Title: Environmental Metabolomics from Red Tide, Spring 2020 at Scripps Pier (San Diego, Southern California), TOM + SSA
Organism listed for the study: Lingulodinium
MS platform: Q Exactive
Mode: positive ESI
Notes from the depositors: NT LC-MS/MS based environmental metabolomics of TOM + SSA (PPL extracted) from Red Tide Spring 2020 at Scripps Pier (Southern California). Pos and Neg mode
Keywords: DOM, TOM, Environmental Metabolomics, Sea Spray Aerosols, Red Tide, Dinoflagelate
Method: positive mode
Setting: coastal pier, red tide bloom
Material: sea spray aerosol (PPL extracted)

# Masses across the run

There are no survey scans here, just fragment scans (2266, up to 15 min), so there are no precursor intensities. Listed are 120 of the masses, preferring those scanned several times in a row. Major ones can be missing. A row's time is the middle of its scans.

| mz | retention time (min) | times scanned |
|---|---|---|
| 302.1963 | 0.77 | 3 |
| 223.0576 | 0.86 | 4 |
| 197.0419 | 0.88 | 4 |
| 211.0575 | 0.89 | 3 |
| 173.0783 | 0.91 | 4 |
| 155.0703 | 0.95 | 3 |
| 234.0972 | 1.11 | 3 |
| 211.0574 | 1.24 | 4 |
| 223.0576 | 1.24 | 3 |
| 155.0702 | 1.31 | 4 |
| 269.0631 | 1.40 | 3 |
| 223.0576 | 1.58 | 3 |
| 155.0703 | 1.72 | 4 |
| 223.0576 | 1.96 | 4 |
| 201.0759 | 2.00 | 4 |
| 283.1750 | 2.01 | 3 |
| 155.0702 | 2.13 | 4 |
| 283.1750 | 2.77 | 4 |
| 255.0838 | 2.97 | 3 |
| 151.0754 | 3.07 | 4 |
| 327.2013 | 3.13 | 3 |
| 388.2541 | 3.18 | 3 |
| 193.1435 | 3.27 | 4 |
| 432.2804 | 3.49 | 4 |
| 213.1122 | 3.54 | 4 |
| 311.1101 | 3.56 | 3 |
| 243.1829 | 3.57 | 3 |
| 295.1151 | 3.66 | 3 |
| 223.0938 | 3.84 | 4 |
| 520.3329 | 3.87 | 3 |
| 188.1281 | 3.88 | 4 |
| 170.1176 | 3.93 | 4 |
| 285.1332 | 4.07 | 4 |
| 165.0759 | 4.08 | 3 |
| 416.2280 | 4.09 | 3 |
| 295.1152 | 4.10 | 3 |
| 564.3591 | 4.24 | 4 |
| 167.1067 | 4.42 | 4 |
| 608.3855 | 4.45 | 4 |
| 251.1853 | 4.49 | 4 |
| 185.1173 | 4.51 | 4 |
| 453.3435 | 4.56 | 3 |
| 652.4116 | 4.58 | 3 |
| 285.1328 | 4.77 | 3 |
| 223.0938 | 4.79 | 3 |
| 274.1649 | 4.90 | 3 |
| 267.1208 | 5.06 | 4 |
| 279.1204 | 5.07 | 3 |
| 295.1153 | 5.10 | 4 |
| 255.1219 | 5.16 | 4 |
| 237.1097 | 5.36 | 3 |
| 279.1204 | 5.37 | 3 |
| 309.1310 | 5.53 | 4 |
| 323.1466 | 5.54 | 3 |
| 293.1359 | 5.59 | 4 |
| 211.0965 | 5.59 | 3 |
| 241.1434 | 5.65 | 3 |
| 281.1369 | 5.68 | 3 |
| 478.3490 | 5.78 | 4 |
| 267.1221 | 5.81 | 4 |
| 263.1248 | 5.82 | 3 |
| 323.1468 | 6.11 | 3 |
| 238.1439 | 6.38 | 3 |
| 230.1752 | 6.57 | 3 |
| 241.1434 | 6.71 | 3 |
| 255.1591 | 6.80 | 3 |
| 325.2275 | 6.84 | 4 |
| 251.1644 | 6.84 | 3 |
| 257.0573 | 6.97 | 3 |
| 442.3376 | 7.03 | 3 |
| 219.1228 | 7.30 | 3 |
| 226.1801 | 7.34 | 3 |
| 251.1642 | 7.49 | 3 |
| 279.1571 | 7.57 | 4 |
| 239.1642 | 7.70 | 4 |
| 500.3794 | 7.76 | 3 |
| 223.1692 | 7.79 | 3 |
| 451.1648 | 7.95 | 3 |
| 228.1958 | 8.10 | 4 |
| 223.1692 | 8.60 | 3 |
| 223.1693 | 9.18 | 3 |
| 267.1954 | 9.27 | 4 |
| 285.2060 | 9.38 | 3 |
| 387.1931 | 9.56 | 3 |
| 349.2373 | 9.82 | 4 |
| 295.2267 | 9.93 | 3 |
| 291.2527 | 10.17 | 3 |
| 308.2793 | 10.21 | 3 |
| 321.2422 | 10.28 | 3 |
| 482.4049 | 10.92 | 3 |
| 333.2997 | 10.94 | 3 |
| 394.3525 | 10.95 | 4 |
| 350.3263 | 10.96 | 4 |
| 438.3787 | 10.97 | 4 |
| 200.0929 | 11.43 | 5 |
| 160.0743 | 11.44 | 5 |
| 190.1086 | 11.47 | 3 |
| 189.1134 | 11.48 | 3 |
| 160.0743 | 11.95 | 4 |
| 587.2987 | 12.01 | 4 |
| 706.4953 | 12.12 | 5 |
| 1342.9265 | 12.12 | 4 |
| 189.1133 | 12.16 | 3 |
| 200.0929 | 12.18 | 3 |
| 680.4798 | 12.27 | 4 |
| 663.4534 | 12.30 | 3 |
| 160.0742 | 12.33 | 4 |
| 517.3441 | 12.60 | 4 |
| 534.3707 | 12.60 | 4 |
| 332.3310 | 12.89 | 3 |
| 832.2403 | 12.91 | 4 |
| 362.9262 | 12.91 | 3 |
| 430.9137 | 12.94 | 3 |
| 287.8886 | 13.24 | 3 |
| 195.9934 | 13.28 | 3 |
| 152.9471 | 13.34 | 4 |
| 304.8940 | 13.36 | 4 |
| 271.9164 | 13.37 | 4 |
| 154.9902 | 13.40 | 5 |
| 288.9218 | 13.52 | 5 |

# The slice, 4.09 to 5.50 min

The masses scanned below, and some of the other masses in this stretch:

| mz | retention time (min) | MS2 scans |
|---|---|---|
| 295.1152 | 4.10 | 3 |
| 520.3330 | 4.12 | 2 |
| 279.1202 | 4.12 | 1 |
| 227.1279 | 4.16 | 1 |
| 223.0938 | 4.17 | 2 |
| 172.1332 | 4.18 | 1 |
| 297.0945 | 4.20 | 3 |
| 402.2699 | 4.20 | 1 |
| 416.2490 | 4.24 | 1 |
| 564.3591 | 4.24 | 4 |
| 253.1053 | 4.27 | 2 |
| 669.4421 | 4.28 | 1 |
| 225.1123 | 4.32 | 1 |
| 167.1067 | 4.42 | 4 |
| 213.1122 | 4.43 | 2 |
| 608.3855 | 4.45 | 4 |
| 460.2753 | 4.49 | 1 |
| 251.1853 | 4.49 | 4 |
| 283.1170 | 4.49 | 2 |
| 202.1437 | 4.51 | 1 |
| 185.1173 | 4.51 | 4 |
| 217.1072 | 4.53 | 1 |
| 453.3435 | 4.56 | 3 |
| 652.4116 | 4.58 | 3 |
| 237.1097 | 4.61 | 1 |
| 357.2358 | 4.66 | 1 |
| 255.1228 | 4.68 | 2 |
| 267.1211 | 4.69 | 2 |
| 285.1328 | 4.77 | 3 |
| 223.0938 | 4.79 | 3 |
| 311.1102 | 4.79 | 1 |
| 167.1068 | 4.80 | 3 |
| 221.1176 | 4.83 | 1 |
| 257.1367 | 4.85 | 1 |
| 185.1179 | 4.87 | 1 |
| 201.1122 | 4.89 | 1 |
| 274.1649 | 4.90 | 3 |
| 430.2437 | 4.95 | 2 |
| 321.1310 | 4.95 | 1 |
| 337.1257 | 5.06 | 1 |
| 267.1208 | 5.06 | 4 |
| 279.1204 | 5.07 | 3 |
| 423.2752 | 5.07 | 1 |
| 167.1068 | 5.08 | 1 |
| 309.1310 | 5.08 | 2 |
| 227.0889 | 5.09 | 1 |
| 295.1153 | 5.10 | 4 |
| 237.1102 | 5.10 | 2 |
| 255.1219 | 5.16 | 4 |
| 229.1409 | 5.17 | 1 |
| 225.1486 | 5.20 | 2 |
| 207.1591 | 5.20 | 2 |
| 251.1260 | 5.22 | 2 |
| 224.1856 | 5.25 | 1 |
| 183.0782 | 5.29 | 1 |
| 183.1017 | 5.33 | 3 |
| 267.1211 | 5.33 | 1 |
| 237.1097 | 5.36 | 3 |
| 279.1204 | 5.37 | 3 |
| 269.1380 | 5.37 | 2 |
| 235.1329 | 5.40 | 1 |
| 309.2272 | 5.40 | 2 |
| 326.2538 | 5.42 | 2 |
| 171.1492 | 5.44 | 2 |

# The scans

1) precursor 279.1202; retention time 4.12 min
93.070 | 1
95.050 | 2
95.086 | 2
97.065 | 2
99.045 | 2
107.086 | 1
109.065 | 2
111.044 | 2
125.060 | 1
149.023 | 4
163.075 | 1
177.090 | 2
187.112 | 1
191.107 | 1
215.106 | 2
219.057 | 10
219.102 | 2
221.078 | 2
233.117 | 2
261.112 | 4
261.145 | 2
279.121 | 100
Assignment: Tentative composition C13H20NaO5+. Estimated probability 0.51.
Peaks:
  279.121 C13H20NaO5+ precursor
  219.102 C13H15O3+
  191.107 C12H15O2+
  187.112 C13H15O+
  163.075 C10H11O2+
  149.023 C8H5O3+
  125.060 C7H9O2+
  111.044 C6H7O2+
  109.065 C7H9O+
  107.086 C8H11+
  99.045 C5H7O2+
  97.065 C6H9O+
  95.086 C7H11+
  95.050 C6H7O+
  93.070 C7H9+

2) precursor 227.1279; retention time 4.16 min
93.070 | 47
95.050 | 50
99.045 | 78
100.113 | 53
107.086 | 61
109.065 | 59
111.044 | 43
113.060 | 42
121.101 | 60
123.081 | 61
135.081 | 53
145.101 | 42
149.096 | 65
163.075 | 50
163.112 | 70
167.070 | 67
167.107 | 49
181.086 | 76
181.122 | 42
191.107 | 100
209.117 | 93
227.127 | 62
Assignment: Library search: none. Formula: undetermined. Neutral losses: H2O to 209.117, 2 H2O to 191.107, C2H6O to 181.086, CH2O2 + H2O to 163.112. By mass alone: 163.112 C11H15O+, 149.096 C10H13O+, 135.081 C9H11O+, 113.060 C6H9O2+, 111.044 C6H7O2+, 109.065 C7H9O+, 107.086 C8H11+, 99.045 C5H7O2+, 95.050 C6H7O+, 93.070 C7H9+.

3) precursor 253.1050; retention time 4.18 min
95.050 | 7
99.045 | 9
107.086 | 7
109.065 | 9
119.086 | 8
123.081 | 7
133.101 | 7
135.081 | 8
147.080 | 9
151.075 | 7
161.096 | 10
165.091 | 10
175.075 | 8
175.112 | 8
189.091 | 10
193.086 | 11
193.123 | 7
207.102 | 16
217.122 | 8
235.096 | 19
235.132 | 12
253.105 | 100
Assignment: Tentative composition C11H18NaO5+. Estimated probability 0.61.
Peaks:
  253.105 C11H18NaO5+ precursor
  235.096 C11H16NaO4+ (loss of H2O)
  193.086 C11H13O3+
  175.075 C11H11O2+
  165.091 C10H13O2+
  161.096 C11H13O+
  151.075 C9H11O2+
  147.080 C10H11O+
  135.081 C9H11O+
  133.101 C10H13+
  119.086 C9H11+
  109.065 C7H9O+
  107.086 C8H11+
  99.045 C5H7O2+
  95.050 C6H7O+

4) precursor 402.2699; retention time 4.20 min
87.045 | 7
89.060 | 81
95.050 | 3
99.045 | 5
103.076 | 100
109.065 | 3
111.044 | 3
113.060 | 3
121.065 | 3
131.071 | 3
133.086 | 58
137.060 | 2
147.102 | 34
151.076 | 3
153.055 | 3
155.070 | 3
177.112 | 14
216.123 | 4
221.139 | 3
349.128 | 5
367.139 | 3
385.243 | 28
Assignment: [M+NH4]+ of C17H36O9, probably COCCOCCOCCOCCOCCOCCOCCOCCO. Estimated probability 0.75. Likely class: Organooxygen compounds.
Peaks:
  385.243 C17H37O9+ (loss of NH3)
  177.112 C8H17O4+
  147.102 C7H15O3+
  133.086 C6H13O3+
  103.076 C5H11O2+
  99.045 C5H7O2+
  89.060 C4H9O2+
  87.045 C4H7O2+
Ranked candidates for C17H36O9 [M+NH4]+:
  COCCOCCOCCOCCOCCOCCOCCOCCO (75%)
  other (25%)

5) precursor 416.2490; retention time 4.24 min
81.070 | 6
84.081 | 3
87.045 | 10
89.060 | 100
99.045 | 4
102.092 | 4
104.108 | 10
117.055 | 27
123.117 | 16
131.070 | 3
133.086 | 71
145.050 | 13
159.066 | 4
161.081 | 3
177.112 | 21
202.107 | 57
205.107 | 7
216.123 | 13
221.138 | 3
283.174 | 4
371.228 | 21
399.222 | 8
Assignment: The ion is C17H38NO10+. Estimated probability 0.96.
Peaks:
  371.228 C16H35O9+ (loss of CH3NO)
  216.123 C10H18NO4+
  205.107 C9H17O5+
  202.107 C9H16NO4+
  177.112 C8H17O4+
  145.050 C6H9O4+
  133.086 C6H13O3+
  123.117 C9H15+
  117.055 C5H9O3+
  99.045 C5H7O2+
  89.060 C4H9O2+
  87.045 C4H7O2+
  81.070 C6H9+

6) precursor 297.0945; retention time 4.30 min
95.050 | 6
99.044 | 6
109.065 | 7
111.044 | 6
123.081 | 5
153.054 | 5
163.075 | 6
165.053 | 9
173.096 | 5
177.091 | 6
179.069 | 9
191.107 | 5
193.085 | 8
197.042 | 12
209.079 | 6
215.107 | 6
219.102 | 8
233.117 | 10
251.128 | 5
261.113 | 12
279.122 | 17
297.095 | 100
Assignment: Likely formula C12H18O7 ([M+Na]+, ion C12H18NaO7+). Estimated probability 0.73.
Peaks:
  297.095 C12H18NaO7+ precursor
  209.079 C9H14NaO4+ (loss of C3H4O3)
  197.042 C7H10NaO5+
  193.085 C9H14NaO3+
  179.069 C8H12NaO3+
  177.091 C11H13O2+
  165.053 C7H10NaO3+
  163.075 C10H11O2+
  153.054 C6H10NaO3+
  111.044 C6H7O2+
  109.065 C7H9O+
  99.044 C5H7O2+
  95.050 C6H7O+

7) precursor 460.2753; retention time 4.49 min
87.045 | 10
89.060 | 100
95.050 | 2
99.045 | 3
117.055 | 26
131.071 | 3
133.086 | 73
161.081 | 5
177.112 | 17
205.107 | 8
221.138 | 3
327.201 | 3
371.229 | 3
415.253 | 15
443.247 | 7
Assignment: Likely formula C19H38O11 ([M+NH4]+, ion C19H42NO11+). Estimated probability 0.93. Likely class: Carboxylic acids and derivatives.
Peaks:
  205.107 C9H17O5+
  177.112 C8H17O4+
  161.081 C7H13O4+
  133.086 C6H13O3+
  117.055 C5H9O3+
  89.060 C4H9O2+
  87.045 C4H7O2+
Ranked candidates for C19H38O11 [M+NH4]+:
  O=COCCOCCOCCOCCOCCOCCOCCOCCOCCO (in silico) (18%)
  O=C(O)CCOCCOCCOCCOCCOCCOCCOCCOCCO (12%)
  other (70%)

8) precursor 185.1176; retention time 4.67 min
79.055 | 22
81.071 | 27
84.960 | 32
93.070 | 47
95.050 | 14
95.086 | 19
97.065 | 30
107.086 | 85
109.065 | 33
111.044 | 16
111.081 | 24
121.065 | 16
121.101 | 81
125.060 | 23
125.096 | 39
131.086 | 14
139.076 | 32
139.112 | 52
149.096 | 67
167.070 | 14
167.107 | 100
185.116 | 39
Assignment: Likely formula C10H16O3 ([M+H]+, ion C10H17O3+). Estimated probability 0.91.
Peaks:
  185.116 C10H17O3+ precursor
  167.107 C10H15O2+ (loss of H2O)
  149.096 C10H13O+ (loss of 2 H2O)
  139.112 C9H15O+ (loss of CH2O2)
  139.076 C8H11O2+ (loss of C2H6O)
  131.086 C10H11+ (loss of 3 H2O)
  125.096 C8H13O+ (loss of C2H4O2)
  125.060 C7H9O2+ (loss of C3H8O)
  121.065 C8H9O+
  111.081 C7H11O+ (loss of C3H6O2)
  111.044 C6H7O2+ (loss of C4H10O)
  109.065 C7H9O+ (loss of C3H8O2)
  107.086 C8H11+ (loss of C2H6O3)
  97.065 C6H9O+ (loss of C4H8O2)
  95.086 C7H11+ (loss of C3H6O3)
  95.050 C6H7O+ (loss of C4H10O2)
  93.070 C7H9+ (loss of C3H8O3)
  81.071 C6H9+
  79.055 C6H7+
Ranked candidates for C10H16O3 [M+H]+:
  3-isopropenyl-6-oxoheptanoic acid, C=C(C)C(CCC(C)=O)CC(=O)O (16%)
  CC(=O)CCCCC1CCC(=O)O1 (in silico) (8%)
  other (76%)

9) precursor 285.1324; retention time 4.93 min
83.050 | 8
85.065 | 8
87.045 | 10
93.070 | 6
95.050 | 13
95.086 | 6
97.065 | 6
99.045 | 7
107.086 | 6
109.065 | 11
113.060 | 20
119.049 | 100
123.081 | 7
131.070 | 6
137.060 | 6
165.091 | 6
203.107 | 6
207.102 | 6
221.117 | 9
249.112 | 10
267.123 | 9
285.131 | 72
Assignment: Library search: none. Candidate ion formulas, none certain: C14H21O6+, score 0.79. If right, neutral C14H20O6, [M+H]+. Under C14H21O6+: peaks explained: 267.123 C14H19O5+, 221.117 C13H17O3+, 207.102 C12H15O3+, 203.107 C13H15O2+, 165.091 C10H13O2+, 137.060 C8H9O2+, 131.070 C6H11O3+, 119.049 C8H7O+, 113.060 C6H9O2+, 109.065 C7H9O+, 107.086 C8H11+, 99.045 C5H7O2+, 97.065 C6H9O+, 95.086 C7H11+, 95.050 C6H7O+, 93.070 C7H9+, 87.045 C4H7O2+, 85.065 C5H9O+, 83.050 C5H7O+. Neutral losses: 2 H2O to 249.112.

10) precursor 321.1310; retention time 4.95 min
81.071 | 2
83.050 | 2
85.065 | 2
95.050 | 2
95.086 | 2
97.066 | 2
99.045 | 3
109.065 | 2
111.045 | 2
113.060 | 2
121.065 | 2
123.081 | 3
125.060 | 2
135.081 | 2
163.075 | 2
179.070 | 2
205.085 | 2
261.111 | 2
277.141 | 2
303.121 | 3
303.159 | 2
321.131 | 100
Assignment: Likely formula C15H22O6 ([M+Na]+, ion C15H22NaO6+). Estimated probability 0.98.
Peaks:
  321.131 C15H22NaO6+ precursor
  303.121 C15H20NaO5+ (loss of H2O)
  277.141 C14H22NaO4+ (loss of CO2)
  261.111 C13H18NaO4+ (loss of C2H4O2)
  205.085 C10H14NaO3+
  163.075 C10H11O2+
  135.081 C9H11O+
  125.060 C7H9O2+
  121.065 C8H9O+
  113.060 C6H9O2+
  111.045 C6H7O2+
  109.065 C7H9O+
  99.045 C5H7O2+
  97.066 C6H9O+
  95.086 C7H11+
  95.050 C6H7O+
  85.065 C5H9O+
  83.050 C5H7O+
  81.071 C6H9+
Ranked candidates for C15H22O6 [M+Na]+:
  Pseudo-anisatin, CC1CC(O)C2(O)C13CC(=O)OCC2(C)C(C)(O)C(=O)C3 (6%)
  CC1C(=O)OC2OC3(C)CCC4C(C)C(O)CC1C24OO3 (4%)
  other (90%)

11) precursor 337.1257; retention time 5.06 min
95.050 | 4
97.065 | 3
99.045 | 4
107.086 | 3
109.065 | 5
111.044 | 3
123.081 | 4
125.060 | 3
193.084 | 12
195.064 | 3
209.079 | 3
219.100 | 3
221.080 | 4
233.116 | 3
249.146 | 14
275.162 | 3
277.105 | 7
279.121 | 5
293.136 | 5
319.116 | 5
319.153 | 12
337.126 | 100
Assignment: The ion is C15H22NaO7+. Another ion of the same compound would help confirm this. Estimated probability 0.97.
Peaks:
  337.126 C15H22NaO7+ precursor
  319.116 C15H20NaO6+ (loss of H2O)
  293.136 C14H22NaO5+ (loss of CO2)
  279.121 C13H20NaO5+ (loss of C2H2O2)
  277.105 C13H18NaO5+ (loss of C2H4O2)
  249.146 C13H22NaO3+ (loss of C2O4)
  233.116 C12H18NaO3+
  221.080 C10H14NaO4+
  219.100 C11H16NaO3+
  209.079 C9H14NaO4+
  195.064 C8H12NaO4+
  193.084 C9H14NaO3+
  125.060 C7H9O2+
  111.044 C6H7O2+
  109.065 C7H9O+
  107.086 C8H11+
  99.045 C5H7O2+
  97.065 C6H9O+
  95.050 C6H7O+

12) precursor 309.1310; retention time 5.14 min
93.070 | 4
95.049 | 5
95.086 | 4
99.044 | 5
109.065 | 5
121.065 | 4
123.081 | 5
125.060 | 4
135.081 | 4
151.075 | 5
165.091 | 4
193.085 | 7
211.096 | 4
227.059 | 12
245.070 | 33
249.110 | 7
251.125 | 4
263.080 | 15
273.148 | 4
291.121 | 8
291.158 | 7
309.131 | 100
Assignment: Tentative composition C14H22NaO6+. Estimated probability 0.61.
Peaks:
  309.131 C14H22NaO6+ precursor
  291.121 C14H20NaO5+ (loss of H2O)
  249.110 C12H18NaO4+ (loss of C2H4O2)
  211.096 C11H15O4+ (loss of C3H7NaO2)
  193.085 C9H14NaO3+
  165.091 C10H13O2+
  151.075 C9H11O2+
  135.081 C9H11O+
  125.060 C7H9O2+
  121.065 C8H9O+
  109.065 C7H9O+
  99.044 C5H7O2+
  95.086 C7H11+
  95.049 C6H7O+
  93.070 C7H9+

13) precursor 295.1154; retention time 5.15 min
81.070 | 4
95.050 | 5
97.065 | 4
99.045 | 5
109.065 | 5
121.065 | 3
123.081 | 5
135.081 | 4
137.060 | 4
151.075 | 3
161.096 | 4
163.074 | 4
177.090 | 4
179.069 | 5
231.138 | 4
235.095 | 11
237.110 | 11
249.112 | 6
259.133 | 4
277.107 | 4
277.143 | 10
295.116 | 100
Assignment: Likely formula C13H20O6 ([M+Na]+, ion C13H20NaO6+). Estimated probability 0.77.
Peaks:
  295.116 C13H20NaO6+ precursor
  237.110 C11H18NaO4+ (loss of C2H2O2)
  235.095 C11H16NaO4+ (loss of C2H4O2)
  179.069 C8H12NaO3+
  177.090 C9H14NaO2+
  163.074 C8H12NaO2+
  161.096 C11H13O+
  151.075 C9H11O2+
  137.060 C8H9O2+
  135.081 C9H11O+
  121.065 C8H9O+
  109.065 C7H9O+
  99.045 C5H7O2+
  97.065 C6H9O+
  95.050 C6H7O+
  81.070 C6H9+

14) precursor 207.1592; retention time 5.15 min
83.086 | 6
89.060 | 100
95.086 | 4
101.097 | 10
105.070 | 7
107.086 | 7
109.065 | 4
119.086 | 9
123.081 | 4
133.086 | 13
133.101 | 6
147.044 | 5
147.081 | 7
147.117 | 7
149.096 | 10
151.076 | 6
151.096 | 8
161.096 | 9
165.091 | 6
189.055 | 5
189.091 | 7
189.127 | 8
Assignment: [M+H]+ of C10H22O4; probably Triethylene glycol monobutyl ether, CCCCOCCOCCOCCO or a near isomer. Estimated probability 0.73. Likely class: Organooxygen compounds.
Peaks:
  151.096 C6H15O4+ (loss of C4H8)
  133.086 C6H13O3+ (loss of C4H10O)
  119.086 C9H11+
  109.065 C7H9O+
  107.086 C8H11+
  105.070 C8H9+
  101.097 C6H13O+
  95.086 C7H11+
  89.060 C4H9O2+
  83.086 C6H11+
Ranked candidates for C10H22O4 [M+H]+:
  Triethylene glycol monobutyl ether, CCCCOCCOCCOCCO (27%)
  other (73%)

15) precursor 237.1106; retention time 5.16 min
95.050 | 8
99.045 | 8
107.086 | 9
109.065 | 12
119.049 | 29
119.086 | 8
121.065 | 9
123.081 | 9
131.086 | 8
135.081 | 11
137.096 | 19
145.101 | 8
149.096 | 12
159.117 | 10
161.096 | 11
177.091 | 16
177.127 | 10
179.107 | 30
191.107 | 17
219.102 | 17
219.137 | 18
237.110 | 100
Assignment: Tentative composition C11H18NaO4+. The call may need more than this one scan. Estimated probability 0.60.
Peaks:
  237.110 C11H18NaO4+ precursor
  179.107 C11H15O2+
  177.091 C11H13O2+
  161.096 C11H13O+
  149.096 C10H13O+
  145.101 C11H13+
  137.096 C9H13O+
  135.081 C9H11O+
  131.086 C10H11+
  121.065 C8H9O+
  119.086 C9H11+
  119.049 C8H7O+
  109.065 C7H9O+
  107.086 C8H11+
  99.045 C5H7O2+
  95.050 C6H7O+

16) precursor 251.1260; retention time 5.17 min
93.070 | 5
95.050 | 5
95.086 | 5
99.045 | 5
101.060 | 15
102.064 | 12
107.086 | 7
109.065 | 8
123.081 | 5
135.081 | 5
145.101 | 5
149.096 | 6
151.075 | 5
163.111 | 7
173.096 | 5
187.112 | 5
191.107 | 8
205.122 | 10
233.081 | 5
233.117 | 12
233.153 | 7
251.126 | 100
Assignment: Likely formula C12H20O4 ([M+Na]+, ion C12H20NaO4+). This scan alone may not settle the call. Estimated probability 0.81.
Peaks:
  251.126 C12H20NaO4+ precursor
  191.107 C12H15O2+
  173.096 C12H13O+
  151.075 C9H11O2+
  149.096 C10H13O+
  145.101 C11H13+
  135.081 C9H11O+
  109.065 C7H9O+
  107.086 C8H11+
  101.060 C5H9O2+
  99.045 C5H7O2+
  95.086 C7H11+
  95.050 C6H7O+
  93.070 C7H9+

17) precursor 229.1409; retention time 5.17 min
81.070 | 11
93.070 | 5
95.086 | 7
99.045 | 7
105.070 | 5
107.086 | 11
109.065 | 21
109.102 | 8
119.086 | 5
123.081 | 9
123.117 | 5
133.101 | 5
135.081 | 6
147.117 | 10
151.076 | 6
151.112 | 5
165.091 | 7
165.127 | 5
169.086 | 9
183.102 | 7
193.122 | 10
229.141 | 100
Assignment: Appears at about the same time as scan 14, and the two masses fit one molecule, C10H22O4, as [M+H]+ there and [M+Na]+ here. Tentatively Triethylene glycol monobutyl ether, CCCCOCCOCCOCCO or a related isomer (C10H22O4, [M+Na]+). Estimated probability 0.68. Likely class: Organooxygen compounds. Another ion of the same compound would help confirm this.
Peaks:
  229.141 C10H22NaO4+ precursor
  151.112 C10H15O+
  133.101 C10H13+
  123.117 C9H15+
  119.086 C9H11+
  109.102 C8H13+
  109.065 C7H9O+
  107.086 C8H11+
  105.070 C8H9+
  99.045 C5H7O2+
  95.086 C7H11+
  93.070 C7H9+
  81.070 C6H9+

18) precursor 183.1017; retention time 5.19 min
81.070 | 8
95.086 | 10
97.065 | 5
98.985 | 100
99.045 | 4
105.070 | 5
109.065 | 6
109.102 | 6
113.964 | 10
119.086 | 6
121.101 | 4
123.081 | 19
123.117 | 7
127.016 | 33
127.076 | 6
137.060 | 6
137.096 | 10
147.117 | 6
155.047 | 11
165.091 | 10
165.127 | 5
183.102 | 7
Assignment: Likely formula C10H14O3 ([M+H]+, ion C10H15O3+). Much of the strong signal is not assigned to this ion.

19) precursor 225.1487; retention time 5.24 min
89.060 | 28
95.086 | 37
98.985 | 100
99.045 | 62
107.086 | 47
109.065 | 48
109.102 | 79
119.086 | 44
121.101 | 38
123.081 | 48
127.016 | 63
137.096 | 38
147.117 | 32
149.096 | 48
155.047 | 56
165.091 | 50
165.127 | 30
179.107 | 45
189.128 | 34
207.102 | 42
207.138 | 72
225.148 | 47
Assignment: Likely formula C13H20O3 ([M+H]+, ion C13H21O3+). Estimated probability 0.92.
Peaks:
  225.148 C13H21O3+ precursor
  207.138 C13H19O2+ (loss of H2O)
  189.128 C13H17O+ (loss of 2 H2O)
  179.107 C11H15O2+ (loss of C2H6O)
  165.127 C11H17O+ (loss of C2H4O2)
  165.091 C10H13O2+ (loss of C3H8O)
  149.096 C10H13O+ (loss of C3H8O2)
  147.117 C11H15+ (loss of C2H6O3)
  137.096 C9H13O+ (loss of C4H8O2)
  119.086 C9H11+
  109.102 C8H13+
  109.065 C7H9O+
  107.086 C8H11+
  99.045 C5H7O2+
  95.086 C7H11+

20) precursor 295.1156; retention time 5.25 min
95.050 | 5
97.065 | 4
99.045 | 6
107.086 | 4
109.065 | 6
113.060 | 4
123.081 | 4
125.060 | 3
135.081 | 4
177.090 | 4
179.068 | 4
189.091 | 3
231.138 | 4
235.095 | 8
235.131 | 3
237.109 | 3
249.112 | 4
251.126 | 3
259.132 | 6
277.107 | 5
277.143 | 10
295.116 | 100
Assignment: Likely formula C13H20O6 ([M+Na]+, ion C13H20NaO6+). Estimated probability 0.77.
Peaks:
  295.116 C13H20NaO6+ precursor
  251.126 C12H20NaO4+ (loss of CO2)
  235.095 C11H16NaO4+ (loss of C2H4O2)
  189.091 C12H13O2+
  179.068 C8H12NaO3+
  135.081 C9H11O+
  125.060 C7H9O2+
  113.060 C6H9O2+
  109.065 C7H9O+
  107.086 C8H11+
  99.045 C5H7O2+
  97.065 C6H9O+
  95.050 C6H7O+

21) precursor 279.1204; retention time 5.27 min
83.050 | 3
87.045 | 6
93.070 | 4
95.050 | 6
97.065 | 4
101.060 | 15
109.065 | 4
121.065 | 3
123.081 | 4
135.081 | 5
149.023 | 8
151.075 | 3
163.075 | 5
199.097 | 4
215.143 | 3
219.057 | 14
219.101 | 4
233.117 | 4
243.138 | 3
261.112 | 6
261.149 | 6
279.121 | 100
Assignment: Tentative composition C13H20NaO5+. Estimated probability 0.65.
Peaks:
  279.121 C13H20NaO5+ precursor
  219.101 C13H15O3+
  199.097 C10H15O4+ (loss of C3H5NaO)
  163.075 C10H11O2+
  151.075 C9H11O2+
  149.023 C8H5O3+
  135.081 C9H11O+
  121.065 C8H9O+
  109.065 C7H9O+
  101.060 C5H9O2+
  97.065 C6H9O+
  95.050 C6H7O+
  93.070 C7H9+
  87.045 C4H7O2+
  83.050 C5H7O+

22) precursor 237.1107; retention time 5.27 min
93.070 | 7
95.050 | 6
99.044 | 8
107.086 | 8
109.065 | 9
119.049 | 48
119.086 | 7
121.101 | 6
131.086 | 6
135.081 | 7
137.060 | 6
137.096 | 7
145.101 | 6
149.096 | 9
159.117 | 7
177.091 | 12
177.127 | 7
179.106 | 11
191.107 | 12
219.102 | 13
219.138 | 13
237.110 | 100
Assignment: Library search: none. Formula: undetermined. Neutral losses: H2O to 219.102, CH2O2 to 191.107, C2H4O2 to 177.091. By mass alone: 159.117 C12H15+, 149.096 C10H13O+, 145.101 C11H13+, 137.096 C9H13O+, 135.081 C9H11O+, 131.086 C10H11+, 119.086 C9H11+, 109.065 C7H9O+, 107.086 C8H11+, 99.044 C5H7O2+, 95.050 C6H7O+, 93.070 C7H9+.

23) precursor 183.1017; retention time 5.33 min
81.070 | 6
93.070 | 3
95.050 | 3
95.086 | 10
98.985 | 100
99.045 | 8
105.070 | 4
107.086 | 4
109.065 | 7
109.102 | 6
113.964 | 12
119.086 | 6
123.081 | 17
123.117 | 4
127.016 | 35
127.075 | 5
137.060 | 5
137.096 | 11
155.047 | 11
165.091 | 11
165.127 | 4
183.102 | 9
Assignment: The ion is C10H15O3+. Much of the strong signal is not assigned to this ion.

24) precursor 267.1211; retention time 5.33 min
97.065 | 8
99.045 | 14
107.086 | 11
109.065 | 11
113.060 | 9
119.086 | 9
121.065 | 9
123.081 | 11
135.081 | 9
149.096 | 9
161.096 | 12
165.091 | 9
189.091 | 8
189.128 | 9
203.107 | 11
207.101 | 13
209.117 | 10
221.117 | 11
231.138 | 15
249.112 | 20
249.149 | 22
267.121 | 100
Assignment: Tentative composition C12H20NaO5+. This scan alone may not settle the call. Estimated probability 0.72.
Peaks:
  267.121 C12H20NaO5+ precursor
  209.117 C12H17O3+
  189.091 C12H13O2+
  165.091 C10H13O2+
  161.096 C11H13O+
  149.096 C10H13O+
  135.081 C9H11O+
  121.065 C8H9O+
  119.086 C9H11+
  113.060 C6H9O2+
  109.065 C7H9O+
  107.086 C8H11+
  99.045 C5H7O2+
  97.065 C6H9O+

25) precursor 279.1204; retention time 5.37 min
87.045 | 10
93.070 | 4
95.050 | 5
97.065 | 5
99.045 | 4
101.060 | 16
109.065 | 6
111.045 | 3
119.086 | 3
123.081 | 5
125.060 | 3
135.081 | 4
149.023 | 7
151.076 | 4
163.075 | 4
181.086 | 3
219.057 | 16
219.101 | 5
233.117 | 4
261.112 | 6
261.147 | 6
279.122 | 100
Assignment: Tentative composition C13H20NaO5+. Estimated probability 0.65.
Peaks:
  279.122 C13H20NaO5+ precursor
  219.101 C11H16NaO3+ (loss of C2H4O2)
  181.086 C10H13O3+ (loss of C3H7NaO2)
  163.075 C10H11O2+
  151.076 C9H11O2+
  149.023 C8H5O3+
  135.081 C9H11O+
  125.060 C7H9O2+
  119.086 C9H11+
  111.045 C6H7O2+
  109.065 C7H9O+
  101.060 C5H9O2+
  99.045 C5H7O2+
  97.065 C6H9O+
  95.050 C6H7O+
  93.070 C7H9+
  87.045 C4H7O2+

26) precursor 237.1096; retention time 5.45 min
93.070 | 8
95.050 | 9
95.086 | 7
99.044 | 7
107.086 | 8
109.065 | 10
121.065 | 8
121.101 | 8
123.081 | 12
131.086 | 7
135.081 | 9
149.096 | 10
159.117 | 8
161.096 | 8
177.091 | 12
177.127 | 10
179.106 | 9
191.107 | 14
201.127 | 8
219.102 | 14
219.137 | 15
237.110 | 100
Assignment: Tentative composition C11H18NaO4+. Estimated probability 0.55.
Peaks:
  237.110 C11H18NaO4+ precursor
  179.106 C11H15O2+
  177.091 C11H13O2+
  161.096 C11H13O+
  149.096 C10H13O+
  135.081 C9H11O+
  131.086 C10H11+
  121.065 C8H9O+
  109.065 C7H9O+
  107.086 C8H11+
  99.044 C5H7O2+
  95.086 C7H11+
  95.050 C6H7O+
  93.070 C7H9+

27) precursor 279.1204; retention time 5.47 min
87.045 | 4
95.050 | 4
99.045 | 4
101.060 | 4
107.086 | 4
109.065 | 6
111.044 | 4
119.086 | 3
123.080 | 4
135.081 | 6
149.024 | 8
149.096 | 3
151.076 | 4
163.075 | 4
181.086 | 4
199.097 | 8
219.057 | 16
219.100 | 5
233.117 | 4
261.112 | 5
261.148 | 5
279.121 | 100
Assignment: The ion is C13H20NaO5+. Another ion of the same compound would help confirm this. Estimated probability 0.98.
Peaks:
  279.121 C13H20NaO5+ precursor
  219.100 C11H16NaO3+ (loss of C2H4O2)
  199.097 C10H15O4+ (loss of C3H5NaO)
  181.086 C10H13O3+ (loss of C3H7NaO2)
  163.075 C10H11O2+
  151.076 C9H11O2+
  149.096 C10H13O+
  149.024 C8H5O3+
  135.081 C9H11O+
  119.086 C9H11+
  111.044 C6H7O2+
  109.065 C7H9O+
  107.086 C8H11+
  101.060 C5H9O2+
  99.045 C5H7O2+
  95.050 C6H7O+
  87.045 C4H7O2+

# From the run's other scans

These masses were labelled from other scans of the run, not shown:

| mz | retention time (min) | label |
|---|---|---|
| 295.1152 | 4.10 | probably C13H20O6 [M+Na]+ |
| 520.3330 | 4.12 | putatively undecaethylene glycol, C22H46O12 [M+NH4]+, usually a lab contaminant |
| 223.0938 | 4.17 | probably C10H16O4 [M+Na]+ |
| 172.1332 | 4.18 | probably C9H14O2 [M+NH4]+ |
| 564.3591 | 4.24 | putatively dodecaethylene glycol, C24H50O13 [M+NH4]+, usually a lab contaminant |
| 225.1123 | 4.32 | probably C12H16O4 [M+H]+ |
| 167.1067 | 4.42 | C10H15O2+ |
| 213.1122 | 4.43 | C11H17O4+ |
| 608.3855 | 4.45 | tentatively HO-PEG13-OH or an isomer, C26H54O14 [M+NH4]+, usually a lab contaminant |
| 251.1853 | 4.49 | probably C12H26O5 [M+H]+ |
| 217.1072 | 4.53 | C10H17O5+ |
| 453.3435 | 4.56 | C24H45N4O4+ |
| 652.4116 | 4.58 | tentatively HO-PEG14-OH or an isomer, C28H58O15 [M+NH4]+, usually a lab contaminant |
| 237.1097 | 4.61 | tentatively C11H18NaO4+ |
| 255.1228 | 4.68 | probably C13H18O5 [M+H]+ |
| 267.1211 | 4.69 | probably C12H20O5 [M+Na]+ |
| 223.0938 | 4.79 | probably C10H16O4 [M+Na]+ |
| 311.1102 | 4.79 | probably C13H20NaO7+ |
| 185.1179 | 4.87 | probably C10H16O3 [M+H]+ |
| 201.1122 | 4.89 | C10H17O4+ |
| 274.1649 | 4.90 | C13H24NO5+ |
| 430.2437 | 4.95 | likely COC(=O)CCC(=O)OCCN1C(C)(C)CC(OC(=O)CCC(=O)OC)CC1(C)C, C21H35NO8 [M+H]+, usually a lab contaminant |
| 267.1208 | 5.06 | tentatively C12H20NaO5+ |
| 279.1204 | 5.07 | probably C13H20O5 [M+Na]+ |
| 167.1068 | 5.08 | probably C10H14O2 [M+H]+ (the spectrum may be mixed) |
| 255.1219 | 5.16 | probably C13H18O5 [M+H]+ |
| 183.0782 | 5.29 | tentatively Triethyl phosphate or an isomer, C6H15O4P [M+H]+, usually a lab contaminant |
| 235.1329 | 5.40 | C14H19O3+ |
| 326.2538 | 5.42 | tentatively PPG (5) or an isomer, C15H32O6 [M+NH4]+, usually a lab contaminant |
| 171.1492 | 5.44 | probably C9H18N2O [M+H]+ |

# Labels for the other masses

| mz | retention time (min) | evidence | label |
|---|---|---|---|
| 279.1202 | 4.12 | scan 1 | tentatively C13H20NaO5+ |
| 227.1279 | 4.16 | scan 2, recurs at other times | unknown (perhaps background, or a peak's tail) |
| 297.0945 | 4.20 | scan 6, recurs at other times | probably C12H18O7 [M+Na]+ (perhaps background, or a peak's tail) |
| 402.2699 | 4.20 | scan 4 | likely COCCOCCOCCOCCOCCOCCOCCOCCO, C17H36O9 [M+NH4]+, usually a lab contaminant |
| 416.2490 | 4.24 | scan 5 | C17H38NO10+ |
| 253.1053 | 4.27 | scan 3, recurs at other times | tentatively C11H18NaO5+ (perhaps background, or a peak's tail) |
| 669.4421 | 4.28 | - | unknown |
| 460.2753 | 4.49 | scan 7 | probably C19H38O11 [M+NH4]+ |
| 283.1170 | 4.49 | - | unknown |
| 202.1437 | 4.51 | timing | probably [M+NH4]+ of the molecule that gives 185.1173 (C10H16O3) |
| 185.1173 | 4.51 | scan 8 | probably C10H16O3 [M+H]+ |
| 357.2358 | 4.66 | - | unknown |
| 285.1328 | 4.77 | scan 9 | unknown |
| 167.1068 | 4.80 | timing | probably [M+H-H2O]+ of the molecule that gives 185.1179 (C10H16O3) |
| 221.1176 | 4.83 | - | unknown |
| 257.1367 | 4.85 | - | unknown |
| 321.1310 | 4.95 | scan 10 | probably C15H22O6 [M+Na]+ |
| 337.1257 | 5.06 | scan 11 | probably C15H22NaO7+ |
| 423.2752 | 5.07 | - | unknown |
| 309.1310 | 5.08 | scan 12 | tentatively C14H22NaO6+ |
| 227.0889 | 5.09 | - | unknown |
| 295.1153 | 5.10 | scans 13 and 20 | probably C13H20O6 [M+Na]+ |
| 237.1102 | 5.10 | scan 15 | tentatively C11H18NaO4+ |
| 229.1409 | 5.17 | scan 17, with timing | probably [M+Na]+ of the molecule that gives 207.1591 (likely Triethylene glycol monobutyl ether or an isomer), usually a lab contaminant |
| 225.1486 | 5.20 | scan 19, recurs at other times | probably C13H20O3 [M+H]+ (perhaps background, or a peak's tail) |
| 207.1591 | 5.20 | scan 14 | likely Triethylene glycol monobutyl ether or an isomer, C10H22O4 [M+H]+, usually a lab contaminant |
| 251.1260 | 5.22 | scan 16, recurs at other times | probably C12H20O4 [M+Na]+ (perhaps background, or a peak's tail) |
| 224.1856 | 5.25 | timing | probably [M+NH4]+ of the molecule that gives 207.1591 (likely Triethylene glycol monobutyl ether or an isomer), usually a lab contaminant |
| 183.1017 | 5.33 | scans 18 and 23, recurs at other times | probably C10H14O3 [M+H]+ (the spectrum may be mixed) (perhaps background, or a peak's tail) |
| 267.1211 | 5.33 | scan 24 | tentatively C12H20NaO5+ |
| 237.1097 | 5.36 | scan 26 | tentatively C11H18NaO4+ |
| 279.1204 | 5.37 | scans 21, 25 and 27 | tentatively C13H20NaO5+ |
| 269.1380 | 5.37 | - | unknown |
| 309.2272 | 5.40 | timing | probably [M+H]+ of the molecule that gives 326.2538 (tentatively PPG (5) or an isomer), usually a lab contaminant |

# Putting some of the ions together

- At 4.51 min, 2 masses probably come from one molecule, C10H16O3: 185.1173 [M+H]+ and 202.1437 [M+NH4]+.
- At 4.87 min, 2 masses probably come from one molecule, C10H16O3: 185.1179 [M+H]+ and 167.1068 [M+H-H2O]+.
- At 5.20 min, 3 masses probably come from one molecule, likely Triethylene glycol monobutyl ether or an isomer (C10H22O4), usually a lab contaminant: 207.1591 [M+H]+, 229.1409 [M+Na]+ and 224.1856 [M+NH4]+.
- At 5.42 min, 2 masses probably come from one molecule, tentatively PPG (5) or an isomer (C15H32O6), usually a lab contaminant: 326.2538 [M+NH4]+ and 309.2272 [M+H]+.